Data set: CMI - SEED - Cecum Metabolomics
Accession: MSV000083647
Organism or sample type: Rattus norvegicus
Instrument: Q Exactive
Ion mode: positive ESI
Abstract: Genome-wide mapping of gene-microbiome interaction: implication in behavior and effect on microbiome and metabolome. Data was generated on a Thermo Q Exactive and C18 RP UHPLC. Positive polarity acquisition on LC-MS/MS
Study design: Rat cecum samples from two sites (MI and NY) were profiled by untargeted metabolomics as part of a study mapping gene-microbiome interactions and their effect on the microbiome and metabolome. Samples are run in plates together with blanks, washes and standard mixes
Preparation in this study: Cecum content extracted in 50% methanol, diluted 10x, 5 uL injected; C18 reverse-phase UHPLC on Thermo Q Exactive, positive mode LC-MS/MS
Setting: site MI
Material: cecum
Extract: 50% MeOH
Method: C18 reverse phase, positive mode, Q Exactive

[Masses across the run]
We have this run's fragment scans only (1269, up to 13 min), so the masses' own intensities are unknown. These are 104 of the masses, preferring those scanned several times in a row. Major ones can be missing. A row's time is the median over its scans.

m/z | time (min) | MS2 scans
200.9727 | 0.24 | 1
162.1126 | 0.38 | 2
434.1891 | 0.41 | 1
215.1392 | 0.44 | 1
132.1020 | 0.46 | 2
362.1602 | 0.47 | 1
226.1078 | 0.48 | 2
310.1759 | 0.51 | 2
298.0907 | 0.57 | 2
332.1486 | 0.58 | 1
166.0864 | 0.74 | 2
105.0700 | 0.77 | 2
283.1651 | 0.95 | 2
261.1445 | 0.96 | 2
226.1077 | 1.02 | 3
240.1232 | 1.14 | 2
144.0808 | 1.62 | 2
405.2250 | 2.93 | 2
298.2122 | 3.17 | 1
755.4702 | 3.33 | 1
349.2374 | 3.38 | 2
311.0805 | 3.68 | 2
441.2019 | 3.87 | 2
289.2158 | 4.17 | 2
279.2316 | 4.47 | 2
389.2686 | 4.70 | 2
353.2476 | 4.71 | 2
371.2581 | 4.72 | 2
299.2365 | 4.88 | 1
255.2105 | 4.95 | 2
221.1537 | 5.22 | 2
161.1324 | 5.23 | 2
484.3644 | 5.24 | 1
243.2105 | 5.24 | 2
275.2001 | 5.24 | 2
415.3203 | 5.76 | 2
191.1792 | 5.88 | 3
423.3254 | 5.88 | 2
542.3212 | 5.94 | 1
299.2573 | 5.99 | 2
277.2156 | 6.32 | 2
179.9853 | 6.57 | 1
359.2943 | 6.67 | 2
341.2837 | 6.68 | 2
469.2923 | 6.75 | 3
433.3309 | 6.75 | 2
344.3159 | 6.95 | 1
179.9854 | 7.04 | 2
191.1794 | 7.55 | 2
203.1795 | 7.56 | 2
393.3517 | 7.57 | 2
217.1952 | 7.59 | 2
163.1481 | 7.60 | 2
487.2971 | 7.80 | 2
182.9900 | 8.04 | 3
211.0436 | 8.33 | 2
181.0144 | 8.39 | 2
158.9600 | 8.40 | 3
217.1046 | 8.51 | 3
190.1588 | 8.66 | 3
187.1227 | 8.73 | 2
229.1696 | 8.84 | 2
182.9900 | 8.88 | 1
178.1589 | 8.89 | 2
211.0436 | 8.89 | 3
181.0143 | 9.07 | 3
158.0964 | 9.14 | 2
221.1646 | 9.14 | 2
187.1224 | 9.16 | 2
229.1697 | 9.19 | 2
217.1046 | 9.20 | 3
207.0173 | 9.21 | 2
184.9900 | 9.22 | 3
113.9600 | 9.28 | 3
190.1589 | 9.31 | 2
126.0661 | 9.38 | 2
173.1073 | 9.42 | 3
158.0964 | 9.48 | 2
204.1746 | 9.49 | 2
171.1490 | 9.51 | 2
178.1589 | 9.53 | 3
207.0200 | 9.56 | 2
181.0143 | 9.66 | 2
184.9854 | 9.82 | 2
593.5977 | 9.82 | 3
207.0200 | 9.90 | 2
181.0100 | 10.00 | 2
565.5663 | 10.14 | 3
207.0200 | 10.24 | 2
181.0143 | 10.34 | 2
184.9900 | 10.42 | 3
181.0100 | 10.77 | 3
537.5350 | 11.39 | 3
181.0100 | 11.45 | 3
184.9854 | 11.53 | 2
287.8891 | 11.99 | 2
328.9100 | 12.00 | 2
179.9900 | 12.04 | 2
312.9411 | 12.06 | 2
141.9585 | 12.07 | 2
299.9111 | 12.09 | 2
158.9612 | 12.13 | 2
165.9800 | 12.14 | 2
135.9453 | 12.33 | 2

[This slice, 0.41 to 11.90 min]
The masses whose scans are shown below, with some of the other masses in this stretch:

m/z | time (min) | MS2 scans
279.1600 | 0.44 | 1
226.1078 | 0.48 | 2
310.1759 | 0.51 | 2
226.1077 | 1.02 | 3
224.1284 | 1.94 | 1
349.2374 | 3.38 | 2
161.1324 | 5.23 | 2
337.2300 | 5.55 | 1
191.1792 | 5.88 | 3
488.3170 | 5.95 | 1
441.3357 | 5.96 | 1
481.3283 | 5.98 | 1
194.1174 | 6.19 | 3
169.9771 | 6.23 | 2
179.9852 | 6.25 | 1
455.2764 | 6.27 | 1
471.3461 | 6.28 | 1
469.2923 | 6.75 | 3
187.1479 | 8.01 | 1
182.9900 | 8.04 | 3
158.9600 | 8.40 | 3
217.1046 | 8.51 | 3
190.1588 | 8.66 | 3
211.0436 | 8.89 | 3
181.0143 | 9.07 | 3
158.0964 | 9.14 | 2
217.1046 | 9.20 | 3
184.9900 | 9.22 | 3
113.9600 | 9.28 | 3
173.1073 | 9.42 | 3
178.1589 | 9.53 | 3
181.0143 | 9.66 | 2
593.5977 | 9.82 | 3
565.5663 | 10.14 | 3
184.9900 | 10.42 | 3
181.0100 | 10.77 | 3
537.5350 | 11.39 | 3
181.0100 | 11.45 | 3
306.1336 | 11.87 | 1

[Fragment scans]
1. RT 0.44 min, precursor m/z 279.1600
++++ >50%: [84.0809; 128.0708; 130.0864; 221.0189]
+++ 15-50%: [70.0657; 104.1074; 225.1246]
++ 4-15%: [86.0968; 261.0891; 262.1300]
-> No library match. No confident formula. Low-mass fragments fit 130.0864 C6H12NO2+, 128.0708 C6H10NO2+, 104.1074 C5H14NO+, 86.0968 C5H12N+, 84.0809 C5H10N+, 70.0657 C4H8N+. Possible markers: 104.1074 (choline), 84.0809 (lysine or pipecolate immonium), 70.0657 (proline immonium).

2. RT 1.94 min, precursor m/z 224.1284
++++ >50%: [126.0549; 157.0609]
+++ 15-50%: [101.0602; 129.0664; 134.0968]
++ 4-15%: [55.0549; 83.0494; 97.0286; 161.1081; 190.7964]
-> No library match. No confident formula. Low-mass fragments fit 134.0968 C9H12N+, 126.0549 C6H8NO2+, 101.0602 C5H9O2+, 97.0286 C5H5O2+, 83.0494 C5H7O+.

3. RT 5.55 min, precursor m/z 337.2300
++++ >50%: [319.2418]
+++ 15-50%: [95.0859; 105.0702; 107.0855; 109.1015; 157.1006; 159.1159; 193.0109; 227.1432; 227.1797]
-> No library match. No confident formula. Low-mass fragments fit 109.1015 C8H13+, 107.0855 C8H11+, 105.0702 C8H9+, 95.0859 C7H11+.

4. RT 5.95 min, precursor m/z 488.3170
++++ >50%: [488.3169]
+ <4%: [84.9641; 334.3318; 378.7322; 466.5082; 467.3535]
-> Ion formula C27H47NNaO3S+; adduct and structure open. Another ion of the same compound would help confirm this.

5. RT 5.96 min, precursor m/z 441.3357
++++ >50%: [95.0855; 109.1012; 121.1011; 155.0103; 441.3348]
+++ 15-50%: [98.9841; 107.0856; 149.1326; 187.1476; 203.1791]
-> Ion formula C29H45O3+; adduct and structure open. This scan alone may not settle the call. (p = 0.95).
Peaks:
441.3348 precursor
203.1791 C15H23+
187.1476 C14H19+
149.1326 C11H17+
121.1011 C9H13+
109.1012 C8H13+
107.0856 C8H11+
95.0855 C7H11+

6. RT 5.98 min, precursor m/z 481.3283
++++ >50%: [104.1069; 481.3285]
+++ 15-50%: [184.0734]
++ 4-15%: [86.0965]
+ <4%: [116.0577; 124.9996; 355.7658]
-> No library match. No confident formula. Low-mass fragments fit 104.1069 C5H14NO+, 86.0965 C5H12N+. Possible markers: 104.1069 (choline).

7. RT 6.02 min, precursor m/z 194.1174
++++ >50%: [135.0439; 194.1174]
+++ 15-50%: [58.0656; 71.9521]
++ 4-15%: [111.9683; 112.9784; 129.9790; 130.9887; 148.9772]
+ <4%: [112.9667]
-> C11H16NO2+; most likely C11H16NO2 as [M]+. No structure assigned. (p = 0.81).
Peaks:
194.1174 precursor
135.0439 C8H7O2+ (C3H9N lost)
58.0656 C3H8N+
Possible structures for C11H16NO2 [M]+ (probability):
(4-carboxyphenyl)methyl-trimethylazanium, C[N+](C)(C)Cc1ccc(C(=O)O)cc1 (48%)
(3-carboxyphenyl)methyl-trimethylazanium, C[N+](C)(C)Cc1cccc(C(=O)O)c1 (3%)
something else (49%)

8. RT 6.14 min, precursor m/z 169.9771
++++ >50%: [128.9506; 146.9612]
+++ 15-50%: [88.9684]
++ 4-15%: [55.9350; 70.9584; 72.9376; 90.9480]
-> Likely inorganic or metal-containing ion. (p = 0.80)

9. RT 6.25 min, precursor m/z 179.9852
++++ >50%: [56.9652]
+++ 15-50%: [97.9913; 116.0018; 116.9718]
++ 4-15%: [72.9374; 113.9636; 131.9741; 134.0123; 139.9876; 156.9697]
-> Likely inorganic or metal-containing ion. (p = 0.80)

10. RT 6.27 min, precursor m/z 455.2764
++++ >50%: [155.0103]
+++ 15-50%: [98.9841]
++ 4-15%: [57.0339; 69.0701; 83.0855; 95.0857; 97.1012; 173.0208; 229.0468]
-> Tentatively the lipid LPG O-15:1 (C21H43O8P, [M+H]+). (p = 0.51).
Peaks:
229.0468 C6H14O7P+
173.0208 C3H10O6P+
155.0103 C3H8O5P+
98.9841 H4O4P+
97.1012 C7H13+
95.0857 C7H11+
83.0855 C6H11+
69.0701 C5H9+
57.0339 C3H5O+

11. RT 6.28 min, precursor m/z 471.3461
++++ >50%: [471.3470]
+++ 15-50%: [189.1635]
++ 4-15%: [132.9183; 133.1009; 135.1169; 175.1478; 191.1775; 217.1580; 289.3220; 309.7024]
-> [M+H]+ of C30H46O4; a weak lead is enoxolone, CC1(C(=O)O)CCC2(C)CCC3(C)C(=CC(=O)C4C5(C)CCC(O)C(C)(C)C5CCC43C)C2C1 or something close to it. (p = 0.56). Class: Prenol lipids.
Peaks:
471.3470 precursor
217.1580 C15H21O+
189.1635 C14H21+
175.1478 C13H19+
135.1169 C10H15+
133.1009 C10H13+
Possible structures for C30H46O4 [M+H]+ (probability):
enoxolone, CC1(C(=O)O)CCC2(C)CCC3(C)C(=CC(=O)C4C5(C)CCC(O)C(C)(C)C5CCC43C)C2C1 (34%)
CC12CC3C4=CCC5C6(C)CCC(O)C(C)(C)C6CCC5(C)C4(C)CCC3(C)C(O)C1OC2=O (9%)
CC1(C)CCC23CCC4(C)C(C(=O)CC5C6(C)CCC(O)C(C)(C)C6CCC54C)C2C1OC3=O (7%)
CC1(C(=O)O)CC(=O)C2(C)CCC3(C)C(=CCC4C5(C)CCC(O)C(C)(C)C5CCC43C)C2C1 (4%)
CC1(C(=O)O)CCC2(C)CCC3(C)C(=CCC4C5(C)CCC(O)C(C)(C=O)C5CCC43C)C2C1 (3%)
something else (43%)

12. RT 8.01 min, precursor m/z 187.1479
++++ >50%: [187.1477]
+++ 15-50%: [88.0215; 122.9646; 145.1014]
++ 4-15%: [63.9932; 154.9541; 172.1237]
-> Ion formula C14H19+; adduct and structure open. This scan alone may not settle the call.

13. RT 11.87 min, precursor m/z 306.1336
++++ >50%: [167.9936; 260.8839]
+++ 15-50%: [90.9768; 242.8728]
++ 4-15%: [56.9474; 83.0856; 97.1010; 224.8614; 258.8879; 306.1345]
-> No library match. No confident formula. Low-mass fragments fit 97.1010 C7H13+, 83.0856 C6H11+.

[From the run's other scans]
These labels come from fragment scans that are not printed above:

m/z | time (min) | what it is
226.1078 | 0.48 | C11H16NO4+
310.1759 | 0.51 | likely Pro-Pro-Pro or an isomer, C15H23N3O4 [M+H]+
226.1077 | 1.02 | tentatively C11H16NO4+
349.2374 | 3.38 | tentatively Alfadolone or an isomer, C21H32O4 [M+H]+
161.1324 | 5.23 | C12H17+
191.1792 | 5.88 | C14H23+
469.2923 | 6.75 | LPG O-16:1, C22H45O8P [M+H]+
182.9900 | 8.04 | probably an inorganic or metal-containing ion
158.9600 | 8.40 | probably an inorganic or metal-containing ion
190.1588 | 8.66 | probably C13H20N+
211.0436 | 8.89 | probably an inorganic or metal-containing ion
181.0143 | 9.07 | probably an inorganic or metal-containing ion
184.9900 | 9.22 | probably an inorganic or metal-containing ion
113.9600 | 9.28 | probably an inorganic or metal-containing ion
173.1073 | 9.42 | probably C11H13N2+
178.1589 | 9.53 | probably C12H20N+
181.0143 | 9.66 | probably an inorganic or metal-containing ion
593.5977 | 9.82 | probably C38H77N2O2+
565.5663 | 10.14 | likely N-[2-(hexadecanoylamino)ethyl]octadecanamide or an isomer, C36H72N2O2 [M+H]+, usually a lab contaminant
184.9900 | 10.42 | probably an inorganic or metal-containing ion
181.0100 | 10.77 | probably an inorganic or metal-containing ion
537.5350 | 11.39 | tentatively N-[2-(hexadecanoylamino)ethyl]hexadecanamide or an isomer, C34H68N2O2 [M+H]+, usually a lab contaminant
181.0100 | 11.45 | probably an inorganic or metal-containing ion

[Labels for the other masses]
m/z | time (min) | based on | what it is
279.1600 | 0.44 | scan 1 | not assigned
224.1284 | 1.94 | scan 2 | not assigned
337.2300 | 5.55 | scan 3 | not assigned
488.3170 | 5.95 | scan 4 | probably C27H47NNaO3S+
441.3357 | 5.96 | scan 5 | probably C29H45O3+
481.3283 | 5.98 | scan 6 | not assigned
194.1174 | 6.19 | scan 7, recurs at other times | probably C11H16NO2 [M]+ (perhaps background, or a peak's tail)
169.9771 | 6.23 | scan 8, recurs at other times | probably an inorganic or metal-containing ion (perhaps background, or a peak's tail)
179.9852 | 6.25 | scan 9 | probably an inorganic or metal-containing ion
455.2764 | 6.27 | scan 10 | tentatively LPG O-15:1, C21H43O8P [M+H]+
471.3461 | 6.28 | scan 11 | tentatively enoxolone or an isomer, C30H46O4 [M+H]+
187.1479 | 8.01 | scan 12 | probably C14H19+
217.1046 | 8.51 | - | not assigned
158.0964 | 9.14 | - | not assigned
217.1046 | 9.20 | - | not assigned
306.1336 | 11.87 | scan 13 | not assigned